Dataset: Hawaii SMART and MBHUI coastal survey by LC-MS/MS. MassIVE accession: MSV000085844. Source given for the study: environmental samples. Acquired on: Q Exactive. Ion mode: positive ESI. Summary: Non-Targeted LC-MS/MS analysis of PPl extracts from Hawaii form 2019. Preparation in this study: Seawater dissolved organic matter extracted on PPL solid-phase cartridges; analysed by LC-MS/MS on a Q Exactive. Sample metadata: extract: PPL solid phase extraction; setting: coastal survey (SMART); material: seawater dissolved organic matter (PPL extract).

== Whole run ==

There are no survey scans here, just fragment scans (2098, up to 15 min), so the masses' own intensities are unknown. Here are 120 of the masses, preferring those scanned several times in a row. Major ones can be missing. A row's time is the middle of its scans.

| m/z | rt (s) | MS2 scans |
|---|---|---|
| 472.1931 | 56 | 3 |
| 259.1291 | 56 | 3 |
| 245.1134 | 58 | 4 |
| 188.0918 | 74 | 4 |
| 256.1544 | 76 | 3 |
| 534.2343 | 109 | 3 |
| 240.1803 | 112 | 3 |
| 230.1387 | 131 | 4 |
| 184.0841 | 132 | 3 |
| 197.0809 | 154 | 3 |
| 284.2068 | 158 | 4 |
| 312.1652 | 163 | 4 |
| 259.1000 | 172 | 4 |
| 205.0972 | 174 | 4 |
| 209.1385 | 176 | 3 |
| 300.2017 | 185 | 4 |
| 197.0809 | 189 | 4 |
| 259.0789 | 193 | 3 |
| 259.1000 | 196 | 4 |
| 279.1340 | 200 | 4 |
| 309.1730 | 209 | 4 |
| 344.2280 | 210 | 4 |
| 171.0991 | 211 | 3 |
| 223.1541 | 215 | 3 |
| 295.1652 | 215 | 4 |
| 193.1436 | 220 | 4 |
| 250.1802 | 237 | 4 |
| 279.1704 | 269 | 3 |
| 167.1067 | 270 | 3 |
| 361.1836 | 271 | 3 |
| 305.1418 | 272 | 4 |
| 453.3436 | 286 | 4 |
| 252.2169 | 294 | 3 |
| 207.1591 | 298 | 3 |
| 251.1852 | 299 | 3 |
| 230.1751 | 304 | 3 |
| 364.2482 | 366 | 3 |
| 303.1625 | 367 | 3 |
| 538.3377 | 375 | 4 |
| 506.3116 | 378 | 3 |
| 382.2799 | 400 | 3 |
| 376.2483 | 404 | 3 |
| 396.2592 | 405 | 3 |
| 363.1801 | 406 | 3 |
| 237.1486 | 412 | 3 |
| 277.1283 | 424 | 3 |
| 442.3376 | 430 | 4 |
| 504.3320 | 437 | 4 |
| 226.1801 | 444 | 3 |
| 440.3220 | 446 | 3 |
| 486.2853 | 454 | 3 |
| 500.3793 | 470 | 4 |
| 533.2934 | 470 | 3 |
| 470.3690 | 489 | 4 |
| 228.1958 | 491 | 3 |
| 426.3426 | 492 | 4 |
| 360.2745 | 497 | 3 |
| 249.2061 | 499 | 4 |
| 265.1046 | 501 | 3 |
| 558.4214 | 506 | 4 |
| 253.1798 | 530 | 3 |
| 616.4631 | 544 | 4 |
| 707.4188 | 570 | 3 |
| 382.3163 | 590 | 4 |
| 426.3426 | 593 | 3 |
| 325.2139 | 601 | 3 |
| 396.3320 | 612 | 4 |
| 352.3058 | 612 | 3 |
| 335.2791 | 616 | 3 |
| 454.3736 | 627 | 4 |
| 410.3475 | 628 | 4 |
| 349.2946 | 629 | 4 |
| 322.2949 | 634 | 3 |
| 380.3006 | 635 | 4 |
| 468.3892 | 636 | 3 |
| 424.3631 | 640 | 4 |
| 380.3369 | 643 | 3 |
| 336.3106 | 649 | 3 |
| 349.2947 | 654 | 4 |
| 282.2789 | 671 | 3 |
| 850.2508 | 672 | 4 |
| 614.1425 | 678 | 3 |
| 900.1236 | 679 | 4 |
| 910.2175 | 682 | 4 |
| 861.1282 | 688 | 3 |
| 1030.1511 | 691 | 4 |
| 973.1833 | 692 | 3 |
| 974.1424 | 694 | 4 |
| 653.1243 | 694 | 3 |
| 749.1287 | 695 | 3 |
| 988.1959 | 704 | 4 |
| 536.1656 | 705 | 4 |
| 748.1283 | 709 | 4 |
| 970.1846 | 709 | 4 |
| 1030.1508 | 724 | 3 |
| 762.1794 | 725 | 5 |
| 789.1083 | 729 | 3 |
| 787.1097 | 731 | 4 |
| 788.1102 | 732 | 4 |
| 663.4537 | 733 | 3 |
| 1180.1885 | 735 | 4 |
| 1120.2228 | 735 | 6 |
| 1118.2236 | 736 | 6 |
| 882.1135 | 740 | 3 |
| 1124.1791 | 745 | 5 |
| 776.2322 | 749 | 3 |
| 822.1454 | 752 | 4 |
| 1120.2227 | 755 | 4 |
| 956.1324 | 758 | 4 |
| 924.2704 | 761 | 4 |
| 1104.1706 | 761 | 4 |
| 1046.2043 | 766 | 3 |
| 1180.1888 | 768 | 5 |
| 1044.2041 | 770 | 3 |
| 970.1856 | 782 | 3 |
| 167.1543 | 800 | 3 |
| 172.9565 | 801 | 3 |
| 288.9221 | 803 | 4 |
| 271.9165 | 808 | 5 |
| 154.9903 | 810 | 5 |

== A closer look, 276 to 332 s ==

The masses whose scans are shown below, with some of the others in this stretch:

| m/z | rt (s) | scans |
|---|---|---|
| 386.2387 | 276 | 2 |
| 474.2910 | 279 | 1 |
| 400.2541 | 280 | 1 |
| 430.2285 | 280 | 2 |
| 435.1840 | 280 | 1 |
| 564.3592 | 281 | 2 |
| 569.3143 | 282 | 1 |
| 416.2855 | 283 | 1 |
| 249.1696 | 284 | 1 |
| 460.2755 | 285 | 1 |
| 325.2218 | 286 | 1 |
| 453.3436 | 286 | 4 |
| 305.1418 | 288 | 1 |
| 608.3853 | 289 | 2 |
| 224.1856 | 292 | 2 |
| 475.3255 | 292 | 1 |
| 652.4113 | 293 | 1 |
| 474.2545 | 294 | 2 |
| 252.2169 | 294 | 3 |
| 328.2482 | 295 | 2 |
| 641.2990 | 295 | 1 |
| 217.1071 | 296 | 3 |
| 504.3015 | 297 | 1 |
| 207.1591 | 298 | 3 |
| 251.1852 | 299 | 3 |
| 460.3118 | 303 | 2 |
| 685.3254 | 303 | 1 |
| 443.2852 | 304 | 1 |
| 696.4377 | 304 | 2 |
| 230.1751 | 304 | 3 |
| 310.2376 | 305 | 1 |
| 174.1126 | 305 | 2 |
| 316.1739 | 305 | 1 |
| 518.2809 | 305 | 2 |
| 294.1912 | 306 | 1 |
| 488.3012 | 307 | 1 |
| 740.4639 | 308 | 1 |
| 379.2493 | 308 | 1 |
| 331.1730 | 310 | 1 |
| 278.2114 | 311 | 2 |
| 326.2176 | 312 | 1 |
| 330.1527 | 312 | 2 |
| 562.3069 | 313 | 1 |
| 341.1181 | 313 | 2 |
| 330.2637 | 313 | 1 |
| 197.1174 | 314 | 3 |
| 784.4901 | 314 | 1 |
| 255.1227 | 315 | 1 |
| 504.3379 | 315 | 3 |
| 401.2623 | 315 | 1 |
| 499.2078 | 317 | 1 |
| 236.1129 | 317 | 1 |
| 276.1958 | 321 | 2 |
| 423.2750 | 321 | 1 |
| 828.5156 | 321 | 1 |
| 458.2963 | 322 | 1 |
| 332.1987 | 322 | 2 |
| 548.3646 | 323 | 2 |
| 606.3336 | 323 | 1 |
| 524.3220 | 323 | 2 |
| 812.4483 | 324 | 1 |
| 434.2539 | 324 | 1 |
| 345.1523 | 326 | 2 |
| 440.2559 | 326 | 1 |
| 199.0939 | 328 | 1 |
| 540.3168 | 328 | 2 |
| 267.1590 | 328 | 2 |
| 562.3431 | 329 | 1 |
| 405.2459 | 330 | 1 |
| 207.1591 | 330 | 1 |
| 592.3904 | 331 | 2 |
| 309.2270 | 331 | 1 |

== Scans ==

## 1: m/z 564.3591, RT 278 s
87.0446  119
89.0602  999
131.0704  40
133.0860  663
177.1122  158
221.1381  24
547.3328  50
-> Level 2: dodecaethylene glycol | C24H50O13 | [M+NH4]+ | OCCOCCOCCOCCOCCOCCOCCOCCOCCOCCOCCOCCO. Compound class: Organic oxygen compounds > Organooxygen compounds.
Fragment ions: 87.0446 C4H7O2+ | 89.0602 C4H9O2+ (piece *CCOCCO) | 131.0704 C6H11O3+ | 133.0860 C6H13O3+ (piece *CCOCCOCCO) | 177.1122 C8H17O4+ (piece *CCOCCOCCOCCO) | 221.1381 C10H21O5+ (piece *CCOCCOCCOCCOCCO) | 547.3328 C24H51O13+ (loss of NH3)

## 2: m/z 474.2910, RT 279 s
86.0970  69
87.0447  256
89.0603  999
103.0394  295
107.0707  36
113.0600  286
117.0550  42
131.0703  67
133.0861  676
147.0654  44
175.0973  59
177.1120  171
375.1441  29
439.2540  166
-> Ion C20H44NO11+, likely [M+NH4]+ of C20H40O11; structure open.
Structure candidates for C20H40O11 [M+NH4]+, most likely first: 0.07 O=C(O)CCCOCCOCCOCCOCCOCCOCCOCCOCCO (in silico) | 0.06 COC(=O)CCOCCOCCOCCOCCOCCOCCOCCOCCO | 0.87 something else
Fragment ions: 87.0447 C4H7O2+ | 89.0603 C4H9O2+ | 103.0394 C4H7O3+ | 113.0600 C6H9O2+ | 117.0550 C5H9O3+ | 131.0703 C6H11O3+ | 133.0861 C6H13O3+ | 147.0654 C6H11O4+ | 175.0973 C8H15O4+ | 177.1120 C8H17O4+ | 439.2540 C20H39O10+ (loss of H2O + NH3)

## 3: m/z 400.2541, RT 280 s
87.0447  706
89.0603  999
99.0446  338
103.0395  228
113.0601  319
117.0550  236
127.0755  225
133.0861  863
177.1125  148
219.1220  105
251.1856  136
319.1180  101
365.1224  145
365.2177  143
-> Ion C17H38NO9+, likely [M+NH4]+ of C17H34O9; structure open.
Fragment ions: 87.0447 C4H7O2+ | 89.0603 C4H9O2+ | 99.0446 C5H7O2+ | 103.0395 C4H7O3+ | 113.0601 C6H9O2+ | 117.0550 C5H9O3+ | 127.0755 C7H11O2+ | 133.0861 C6H13O3+ | 177.1125 C8H17O4+ | 251.1856 C12H27O5+ (loss of C5H11NO4) | 365.2177 C17H33O8+ (loss of H2O + NH3)

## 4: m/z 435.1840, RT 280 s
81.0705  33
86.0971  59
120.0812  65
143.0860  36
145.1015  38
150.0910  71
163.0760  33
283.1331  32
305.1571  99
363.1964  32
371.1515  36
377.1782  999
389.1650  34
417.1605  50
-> Small ions: 120.0812 C8H10N+, 86.0971 C5H12N+.

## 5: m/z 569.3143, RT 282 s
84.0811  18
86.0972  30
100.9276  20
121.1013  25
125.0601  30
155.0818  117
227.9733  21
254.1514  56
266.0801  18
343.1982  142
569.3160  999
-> Appears at about the same time as scan 1, and together they fit one molecule, C24H50O13, as [M+NH4]+ there and [M+Na]+ here. Without that clue: Small ions: 155.0818 C7H11N2O2+, 125.0601 C7H9O2+, 121.1013 C9H13+, 84.0811 C5H10N+.

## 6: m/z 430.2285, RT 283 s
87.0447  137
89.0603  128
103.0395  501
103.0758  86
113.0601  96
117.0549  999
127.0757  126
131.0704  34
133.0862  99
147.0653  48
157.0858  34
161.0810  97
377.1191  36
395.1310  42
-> Likely COC(=O)COCCOCCOCCOCCOCCOCCOCC(=O)O (C17H32O11, [M+NH4]+). Class: Carboxylic acids and derivatives.
Structure candidates for C17H32O11 [M+NH4]+, most likely first: 0.72 COC(=O)COCCOCCOCCOCCOCCOCCOCC(=O)O | 0.28 something else
Fragment ions: 87.0447 C4H7O2+ | 89.0603 C4H9O2+ | 103.0395 C4H7O3+ | 103.0758 C5H11O2+ | 113.0601 C6H9O2+ | 117.0549 C5H9O3+ (piece *CCOCC(=O)OC) | 127.0757 C7H11O2+ | 133.0862 C6H13O3+ | 147.0653 C6H11O4+ | 161.0810 C7H13O4+ (piece *CCOCCOCC(=O)OC)

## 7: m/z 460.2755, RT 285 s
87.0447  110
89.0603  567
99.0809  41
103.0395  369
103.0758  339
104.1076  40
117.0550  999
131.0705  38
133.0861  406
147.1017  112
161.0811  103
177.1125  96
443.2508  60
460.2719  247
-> Likely COC(=O)COCCOCCOCCOCCOCCOCCOCCOCCO (C19H38O11, [M+NH4]+). Class: Carboxylic acids and derivatives.
Structure candidates for C19H38O11 [M+NH4]+, most likely first: 0.71 COC(=O)COCCOCCOCCOCCOCCOCCOCCOCCO | 0.05 O=C(O)CCOCCOCCOCCOCCOCCOCCOCCOCCO | 0.24 something else
Fragment ions: 87.0447 C4H7O2+ | 89.0603 C4H9O2+ (piece *CCOCCO) | 99.0809 C6H11O+ | 103.0395 C4H7O3+ | 103.0758 C5H11O2+ | 117.0550 C5H9O3+ | 133.0861 C6H13O3+ (piece *CCOCCOCCO) | 147.1017 C7H15O3+ | 161.0811 C7H13O4+ | 177.1125 C8H17O4+ (piece *CCOCCOCCOCCO) | 443.2508 C19H39O11+ (loss of NH3) | 460.2719 precursor

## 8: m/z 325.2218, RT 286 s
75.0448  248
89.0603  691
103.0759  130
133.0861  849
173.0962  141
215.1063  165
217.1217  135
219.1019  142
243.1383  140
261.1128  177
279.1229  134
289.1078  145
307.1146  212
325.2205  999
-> Small ions: 133.0861 C6H13O3+, 103.0759 C5H11O2+, 89.0603 C4H9O2+.

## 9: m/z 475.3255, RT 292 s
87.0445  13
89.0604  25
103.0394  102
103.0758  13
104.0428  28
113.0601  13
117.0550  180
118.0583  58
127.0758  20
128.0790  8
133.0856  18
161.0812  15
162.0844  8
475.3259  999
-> Tentatively O=C1CCCCC(=O)NCCCCCCNC(=O)CCCCC(=O)NCCCCCCN1 (C24H44N4O4, [M+Na]+). Class: Lactams. This ion alone may not settle the call.
Fragment ions: 87.0445 C4H7O2+ | 103.0394 C4H7O3+ | 103.0758 C5H11O2+ | 113.0601 C6H9O2+ | 117.0550 C5H9O3+ | 127.0758 C7H11O2+ | 161.0812 C7H13O4+ | 475.3259 precursor

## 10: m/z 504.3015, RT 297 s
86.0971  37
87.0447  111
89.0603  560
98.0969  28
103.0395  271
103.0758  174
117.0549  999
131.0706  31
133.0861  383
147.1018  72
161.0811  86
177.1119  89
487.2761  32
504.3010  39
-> Likely COC(=O)COCCOCCOCCOCCOCCOCCOCCOCCOCCO (C21H42O12, [M+NH4]+). Class: Carboxylic acids and derivatives.
Structure candidates for C21H42O12 [M+NH4]+, most likely first: 0.76 COC(=O)COCCOCCOCCOCCOCCOCCOCCOCCOCCO | 0.24 something else
Fragment ions: 87.0447 C4H7O2+ | 89.0603 C4H9O2+ (piece *CCOCCO) | 103.0395 C4H7O3+ | 103.0758 C5H11O2+ | 117.0549 C5H9O3+ | 133.0861 C6H13O3+ (piece *CCOCCOCCO) | 147.1018 C7H15O3+ | 161.0811 C7H13O4+ | 177.1119 C8H17O4+ (piece *CCOCCOCCOCCO) | 504.3010 precursor

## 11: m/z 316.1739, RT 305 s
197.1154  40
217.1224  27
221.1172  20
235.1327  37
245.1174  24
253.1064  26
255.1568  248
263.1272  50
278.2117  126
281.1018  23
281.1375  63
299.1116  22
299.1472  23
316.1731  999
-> Losses from the precursor: H2O + NH3 to 281.1375.

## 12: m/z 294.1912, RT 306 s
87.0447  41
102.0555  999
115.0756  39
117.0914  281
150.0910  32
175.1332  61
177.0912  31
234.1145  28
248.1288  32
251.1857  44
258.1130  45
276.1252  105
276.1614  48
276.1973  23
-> Ion formula probably C13H28NO6+. This spectrum alone may not be enough to confirm it.
Fragment ions: 87.0447 C4H7O2+ | 117.0914 C6H13O2+ (loss of C7H15NO4) | 175.1332 C9H19O3+ (loss of C4H9NO3) | 251.1857 C12H27O5+ (loss of HNCO)

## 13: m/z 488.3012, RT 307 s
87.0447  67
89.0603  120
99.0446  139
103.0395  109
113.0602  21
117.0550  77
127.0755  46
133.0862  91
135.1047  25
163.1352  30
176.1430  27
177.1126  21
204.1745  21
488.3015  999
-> Ion formula probably C28H42NO6+.
Fragment ions: 87.0447 C4H7O2+ | 99.0446 C5H7O2+ | 103.0395 C4H7O3+ | 113.0602 C6H9O2+ | 117.0550 C5H9O3+ | 127.0755 C7H11O2+ | 135.1047 C9H13N+• | 163.1352 C11H17N+• | 176.1430 C12H18N+ | 204.1745 C14H22N+ | 488.3015 precursor

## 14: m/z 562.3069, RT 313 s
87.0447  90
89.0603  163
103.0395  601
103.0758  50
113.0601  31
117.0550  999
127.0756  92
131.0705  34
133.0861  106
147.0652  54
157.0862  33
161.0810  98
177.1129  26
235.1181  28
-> Tentatively COC(=O)COCCOCCOCCOCCOCCOCCOCCOCCOCCOCC(=O)O (C23H44O14, [M+NH4]+). Class: Carboxylic acids and derivatives.
Structure candidates for C23H44O14 [M+NH4]+, most likely first: 0.63 COC(=O)COCCOCCOCCOCCOCCOCCOCCOCCOCCOCC(=O)O | 0.37 something else
Fragment ions: 87.0447 C4H7O2+ | 89.0603 C4H9O2+ | 103.0395 C4H7O3+ | 103.0758 C5H11O2+ | 117.0550 C5H9O3+ | 127.0756 C7H11O2+ | 133.0861 C6H13O3+ | 147.0652 C6H11O4+ | 161.0810 C7H13O4+

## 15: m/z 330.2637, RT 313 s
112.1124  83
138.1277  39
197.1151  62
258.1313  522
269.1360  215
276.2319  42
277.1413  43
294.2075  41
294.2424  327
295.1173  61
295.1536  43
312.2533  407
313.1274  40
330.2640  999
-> Ion C18H36NO4+, likely [M+H]+ of C18H35NO4; structure open.

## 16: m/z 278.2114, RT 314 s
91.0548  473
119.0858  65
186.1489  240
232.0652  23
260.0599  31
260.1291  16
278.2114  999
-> Ion C17H28NO2+, likely [M]+ of C17H28NO2; structure open.
Structure candidates, most likely first: 0.18 C[N+](C)(CCCCCCCC(=O)O)Cc1ccccc1 as [M]+ (in silico) | 0.04 10-(benzylamino)decanoic acid, O=C(O)CCCCCCCCCNCc1ccccc1 as [M+H]+ | 0.78 something else
Fragment ions: 91.0548 C7H7+ (loss of C10H21NO2) | 119.0858 C9H11+ (loss of C8H17NO2) | 186.1489 C10H20NO2+ (loss of C7H8) | 278.2114 precursor

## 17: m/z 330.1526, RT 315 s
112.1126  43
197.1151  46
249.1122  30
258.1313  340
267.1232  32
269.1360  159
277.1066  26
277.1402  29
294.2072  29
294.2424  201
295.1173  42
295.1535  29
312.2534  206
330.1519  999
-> Losses from the precursor: H2O + NH3 to 295.1173. Small ions: 112.1126 C7H14N+.

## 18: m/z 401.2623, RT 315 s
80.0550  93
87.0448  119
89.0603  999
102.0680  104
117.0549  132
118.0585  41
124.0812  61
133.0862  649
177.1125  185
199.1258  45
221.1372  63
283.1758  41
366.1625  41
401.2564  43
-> Small ions: 133.0862 C6H13O3+, 117.0549 C5H9O3+, 89.0603 C4H9O2+, 87.0448 C4H7O2+.

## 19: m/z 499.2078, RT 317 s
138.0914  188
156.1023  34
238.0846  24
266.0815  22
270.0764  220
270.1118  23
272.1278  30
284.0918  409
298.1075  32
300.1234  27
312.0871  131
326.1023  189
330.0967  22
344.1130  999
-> Ion formula probably C26H31N2O8+.
Fragment ions: 138.0914 C8H12NO+ | 270.0764 C15H12NO4+ | 284.0918 C16H14NO4+ | 312.0871 C17H14NO5+ (loss of C9H17NO3) | 326.1023 C18H16NO5+ (loss of C8H15NO3) | 344.1130 C18H18NO6+ (loss of C8H13NO2)

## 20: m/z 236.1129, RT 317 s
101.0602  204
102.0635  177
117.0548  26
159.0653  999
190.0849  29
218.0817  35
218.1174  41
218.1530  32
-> Likely triacetin, CC(=O)OCC(COC(C)=O)OC(C)=O (C9H14O6, [M+NH4]+).
Structure candidates for C9H14O6 [M+NH4]+, most likely first: 0.72 triacetin, CC(=O)OCC(COC(C)=O)OC(C)=O | 0.06 1,1-diacetyloxypropan-2-yl acetate, CC(=O)OC(C)C(OC(C)=O)OC(C)=O | 0.22 something else
Fragment ions: 101.0602 C5H9O2+ (loss of C4H9NO4) | 159.0653 C7H11O4+ (loss of C2H7NO2)

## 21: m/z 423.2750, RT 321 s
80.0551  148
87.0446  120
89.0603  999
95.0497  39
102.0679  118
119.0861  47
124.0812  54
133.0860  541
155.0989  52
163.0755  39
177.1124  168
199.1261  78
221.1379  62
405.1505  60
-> Ion formula probably C24H39O6+. This spectrum alone may not be enough to confirm it.
Fragment ions: 87.0446 C4H7O2+ | 119.0861 C9H11+

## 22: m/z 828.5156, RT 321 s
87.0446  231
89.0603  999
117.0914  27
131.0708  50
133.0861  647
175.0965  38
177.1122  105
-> Tentatively OCCOCCOCCOCCOCCOCCOCCOCCOCCOCCOCCOCCOCCOCCOCCOCCOCCOCCO (C36H74O19, [M+NH4]+). Class: Organooxygen compounds.
Structure candidates for C36H74O19 [M+NH4]+, most likely first: 0.70 OCCOCCOCCOCCOCCOCCOCCOCCOCCOCCOCCOCCOCCOCCOCCOCCOCCOCCO | 0.30 something else
Fragment ions: 87.0446 C4H7O2+ | 89.0603 C4H9O2+ | 131.0708 C6H11O3+ | 133.0861 C6H13O3+ | 177.1122 C8H17O4+

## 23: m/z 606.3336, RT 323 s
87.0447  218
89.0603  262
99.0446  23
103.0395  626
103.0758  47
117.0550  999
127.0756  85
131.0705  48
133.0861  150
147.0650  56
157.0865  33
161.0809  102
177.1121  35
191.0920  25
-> Likely COC(=O)COCCOCCOCCOCCOCCOCCOCCOCCOCCOCCOCC(=O)O (C25H48O15, [M+NH4]+). Class: Carboxylic acids and derivatives.
Structure candidates for C25H48O15 [M+NH4]+, most likely first: 0.71 COC(=O)COCCOCCOCCOCCOCCOCCOCCOCCOCCOCCOCC(=O)O | 0.29 something else
Fragment ions: 87.0447 C4H7O2+ | 89.0603 C4H9O2+ | 103.0395 C4H7O3+ | 103.0758 C5H11O2+ | 117.0550 C5H9O3+ (piece *CCOCC(=O)OC) | 127.0756 C7H11O2+ | 131.0705 C6H11O3+ | 133.0861 C6H13O3+ | 147.0650 C6H11O4+ | 161.0809 C7H13O4+ (piece *CCOCCOCC(=O)OC)

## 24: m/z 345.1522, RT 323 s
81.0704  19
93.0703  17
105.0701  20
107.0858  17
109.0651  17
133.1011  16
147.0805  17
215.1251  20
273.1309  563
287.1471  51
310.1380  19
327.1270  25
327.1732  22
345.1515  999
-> Ion formula probably C14H26NaO8+.
Fragment ions: 273.1309 C11H22NaO6+ (loss of C3H4O2) | 287.1471 C12H24NaO6+ (loss of C2H2O2) | 345.1515 precursor

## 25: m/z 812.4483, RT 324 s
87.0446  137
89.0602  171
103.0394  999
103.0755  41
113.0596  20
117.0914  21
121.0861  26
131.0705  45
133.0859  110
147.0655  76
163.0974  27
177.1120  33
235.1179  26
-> Small ions: 147.0655 C6H11O4+, 133.0859 C6H13O3+, 103.0394 C4H7O3+, 89.0602 C4H9O2+, 87.0446 C4H7O2+.

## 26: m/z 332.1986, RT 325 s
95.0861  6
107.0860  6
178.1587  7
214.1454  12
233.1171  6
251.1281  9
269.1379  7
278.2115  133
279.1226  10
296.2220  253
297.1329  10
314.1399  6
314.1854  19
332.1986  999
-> Losses from the precursor: HCl to 296.2220. Candidate ion formulas, none certain: C17H31ClNO3+ 0.14.

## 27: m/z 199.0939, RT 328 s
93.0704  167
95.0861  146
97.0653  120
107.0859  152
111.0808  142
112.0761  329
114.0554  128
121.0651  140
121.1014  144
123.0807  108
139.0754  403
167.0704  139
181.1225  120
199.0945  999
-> Ion formula probably C8H16NaO4+.
Fragment ions: 93.0704 C7H9+ | 95.0861 C7H11+ | 97.0653 C6H9O+ | 107.0859 C8H11+ | 111.0808 C7H11O+ | 121.0651 C8H9O+ | 123.0807 C8H11O+ | 139.0754 C8H11O2+ | 199.0945 precursor

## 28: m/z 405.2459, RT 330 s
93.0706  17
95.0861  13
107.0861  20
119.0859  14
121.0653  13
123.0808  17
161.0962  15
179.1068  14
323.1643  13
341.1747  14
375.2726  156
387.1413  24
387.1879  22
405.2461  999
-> Composition C18H38NaO8+; not identified further. This ion alone may not settle the call.

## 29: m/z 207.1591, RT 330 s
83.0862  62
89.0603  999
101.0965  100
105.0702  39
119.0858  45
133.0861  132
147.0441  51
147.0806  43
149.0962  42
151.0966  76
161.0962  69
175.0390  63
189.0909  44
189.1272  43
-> Tentatively Triethylene glycol monobutyl ether, CCCCOCCOCCOCCO (C10H22O4, [M+H]+). Class: Organooxygen compounds.
Structure candidates for C10H22O4 [M+H]+, most likely first: 0.63 Triethylene glycol monobutyl ether, CCCCOCCOCCOCCO | 0.37 something else
Fragment ions: 83.0862 C6H11+ | 89.0603 C4H9O2+ (loss of C6H14O2) | 101.0965 C6H13O+ (loss of C4H10O3) | 119.0858 C9H11+ | 133.0861 C6H13O3+ (loss of C4H10O) | 151.0966 C6H15O4+ (loss of C4H8)

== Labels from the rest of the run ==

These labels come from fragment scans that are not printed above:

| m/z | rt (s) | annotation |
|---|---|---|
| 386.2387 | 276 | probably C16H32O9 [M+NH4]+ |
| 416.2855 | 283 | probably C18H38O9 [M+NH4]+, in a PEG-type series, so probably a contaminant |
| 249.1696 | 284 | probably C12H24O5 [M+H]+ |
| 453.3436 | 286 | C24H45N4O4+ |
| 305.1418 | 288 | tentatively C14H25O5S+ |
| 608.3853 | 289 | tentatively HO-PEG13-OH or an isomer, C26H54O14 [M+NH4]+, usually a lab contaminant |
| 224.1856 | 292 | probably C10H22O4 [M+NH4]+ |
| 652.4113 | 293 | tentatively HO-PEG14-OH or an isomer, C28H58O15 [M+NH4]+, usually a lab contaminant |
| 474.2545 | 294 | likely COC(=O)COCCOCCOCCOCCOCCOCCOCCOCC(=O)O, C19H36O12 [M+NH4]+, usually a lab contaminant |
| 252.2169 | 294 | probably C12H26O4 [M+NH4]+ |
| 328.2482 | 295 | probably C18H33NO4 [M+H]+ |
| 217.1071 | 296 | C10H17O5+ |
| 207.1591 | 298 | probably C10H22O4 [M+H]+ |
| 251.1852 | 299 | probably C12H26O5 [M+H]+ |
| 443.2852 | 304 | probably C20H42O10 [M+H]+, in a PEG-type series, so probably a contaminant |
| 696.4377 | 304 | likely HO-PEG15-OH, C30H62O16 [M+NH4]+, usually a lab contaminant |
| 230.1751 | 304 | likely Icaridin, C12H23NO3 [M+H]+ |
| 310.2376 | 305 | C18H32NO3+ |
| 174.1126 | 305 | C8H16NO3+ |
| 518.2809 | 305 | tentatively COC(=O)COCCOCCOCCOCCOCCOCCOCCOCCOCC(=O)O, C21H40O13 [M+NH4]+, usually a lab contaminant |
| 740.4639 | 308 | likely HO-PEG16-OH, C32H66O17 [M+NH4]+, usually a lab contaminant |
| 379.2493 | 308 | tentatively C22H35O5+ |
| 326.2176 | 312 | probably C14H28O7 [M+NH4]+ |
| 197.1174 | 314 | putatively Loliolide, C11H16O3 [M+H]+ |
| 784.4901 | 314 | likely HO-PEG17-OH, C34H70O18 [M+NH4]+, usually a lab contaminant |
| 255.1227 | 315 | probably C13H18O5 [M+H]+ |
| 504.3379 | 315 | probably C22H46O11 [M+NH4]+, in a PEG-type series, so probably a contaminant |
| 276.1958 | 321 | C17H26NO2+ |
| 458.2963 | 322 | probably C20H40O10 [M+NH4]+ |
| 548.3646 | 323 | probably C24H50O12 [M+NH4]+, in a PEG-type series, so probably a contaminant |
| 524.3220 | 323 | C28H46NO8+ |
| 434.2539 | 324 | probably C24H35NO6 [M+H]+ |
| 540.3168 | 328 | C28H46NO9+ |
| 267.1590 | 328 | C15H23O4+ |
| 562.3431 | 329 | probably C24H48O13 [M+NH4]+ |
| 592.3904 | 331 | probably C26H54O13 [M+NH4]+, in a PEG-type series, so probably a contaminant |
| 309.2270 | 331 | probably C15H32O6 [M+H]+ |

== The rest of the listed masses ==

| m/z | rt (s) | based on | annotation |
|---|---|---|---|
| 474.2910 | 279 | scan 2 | probably C20H40O11 [M+NH4]+ |
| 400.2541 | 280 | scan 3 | probably C17H34O9 [M+NH4]+ |
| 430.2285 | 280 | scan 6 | likely COC(=O)COCCOCCOCCOCCOCCOCCOCC(=O)O, C17H32O11 [M+NH4]+, usually a lab contaminant |
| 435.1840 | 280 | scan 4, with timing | probably [M+Na]+ of the molecule that gives 430.2285 (likely COC(=O)COCCOCCOCCOCCOCCOCCOCC(=O)O), usually a lab contaminant |
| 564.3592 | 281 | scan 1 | putatively dodecaethylene glycol, C24H50O13 [M+NH4]+, usually a lab contaminant |
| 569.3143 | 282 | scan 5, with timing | probably [M+Na]+ of the molecule that gives 564.3592 (putatively dodecaethylene glycol), usually a lab contaminant |
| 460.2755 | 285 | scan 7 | likely COC(=O)COCCOCCOCCOCCOCCOCCOCCOCCO, C19H38O11 [M+NH4]+, usually a lab contaminant |
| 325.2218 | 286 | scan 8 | unlabelled |
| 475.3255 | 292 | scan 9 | tentatively O=C1CCCCC(=O)NCCCCCCNC(=O)CCCCC(=O)NCCCCCCN1, C24H44N4O4 [M+Na]+, usually a lab contaminant |
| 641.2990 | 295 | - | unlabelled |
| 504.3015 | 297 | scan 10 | likely COC(=O)COCCOCCOCCOCCOCCOCCOCCOCCOCCO, C21H42O12 [M+NH4]+, usually a lab contaminant |
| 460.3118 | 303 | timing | probably [M+NH4]+ of the molecule that gives 443.2852 (C20H42O10), in a PEG-type series, so probably a contaminant |
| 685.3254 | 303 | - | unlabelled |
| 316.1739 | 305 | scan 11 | unlabelled |
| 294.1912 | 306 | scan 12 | tentatively C13H28NO6+ |
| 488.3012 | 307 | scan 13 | tentatively C28H42NO6+ |
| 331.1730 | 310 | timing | probably [M+Na]+ of the molecule that gives 326.2176 (C14H28O7) |
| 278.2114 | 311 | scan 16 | probably C17H28NO2 [M]+ |
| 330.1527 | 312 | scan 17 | unlabelled |
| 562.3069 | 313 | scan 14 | tentatively COC(=O)COCCOCCOCCOCCOCCOCCOCCOCCOCCOCC(=O)O, C23H44O14 [M+NH4]+, usually a lab contaminant |
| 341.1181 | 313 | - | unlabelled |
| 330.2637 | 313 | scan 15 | probably C18H35NO4 [M+H]+ |
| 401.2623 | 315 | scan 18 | unlabelled |
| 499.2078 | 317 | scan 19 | tentatively C26H31N2O8+ |
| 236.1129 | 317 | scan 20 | likely triacetin, C9H14O6 [M+NH4]+ |
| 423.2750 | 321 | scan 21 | tentatively C24H39O6+ |
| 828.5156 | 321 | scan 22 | tentatively OCCOCCOCCOCCOCCOCCOCCOCCOCCOCCOCCOCCOCCOCCOCCOCCOCCOCCO, C36H74O19 [M+NH4]+, usually a lab contaminant |
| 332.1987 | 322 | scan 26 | unlabelled |
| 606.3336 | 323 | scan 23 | likely COC(=O)COCCOCCOCCOCCOCCOCCOCCOCCOCCOCCOCC(=O)O, C25H48O15 [M+NH4]+, usually a lab contaminant |
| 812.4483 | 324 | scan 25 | unlabelled |
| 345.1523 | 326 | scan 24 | tentatively C14H26NaO8+ |
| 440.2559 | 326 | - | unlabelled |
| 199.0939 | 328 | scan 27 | tentatively C8H16NaO4+ |
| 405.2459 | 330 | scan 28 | probably C18H38NaO8+ |
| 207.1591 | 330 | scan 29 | tentatively Triethylene glycol monobutyl ether, C10H22O4 [M+H]+, usually a lab contaminant |

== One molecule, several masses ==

- At 280 s, 2 masses probably come from one molecule, likely COC(=O)COCCOCCOCCOCCOCCOCCOCC(=O)O (C17H32O11), usually a lab contaminant: 430.2285 [M+NH4]+ and 435.1840 [M+Na]+.
- At 281 s, 2 masses probably come from one molecule, putatively dodecaethylene glycol (C24H50O13), usually a lab contaminant: 564.3592 [M+NH4]+ and 569.3143 [M+Na]+.
- At 304 s, 2 masses probably come from one molecule, C20H42O10, in a PEG-type series, so probably a contaminant: 443.2852 [M+H]+ and 460.3118 [M+NH4]+.
- At 312 s, 2 masses probably come from one molecule, C14H28O7: 326.2176 [M+NH4]+ and 331.1730 [M+Na]+.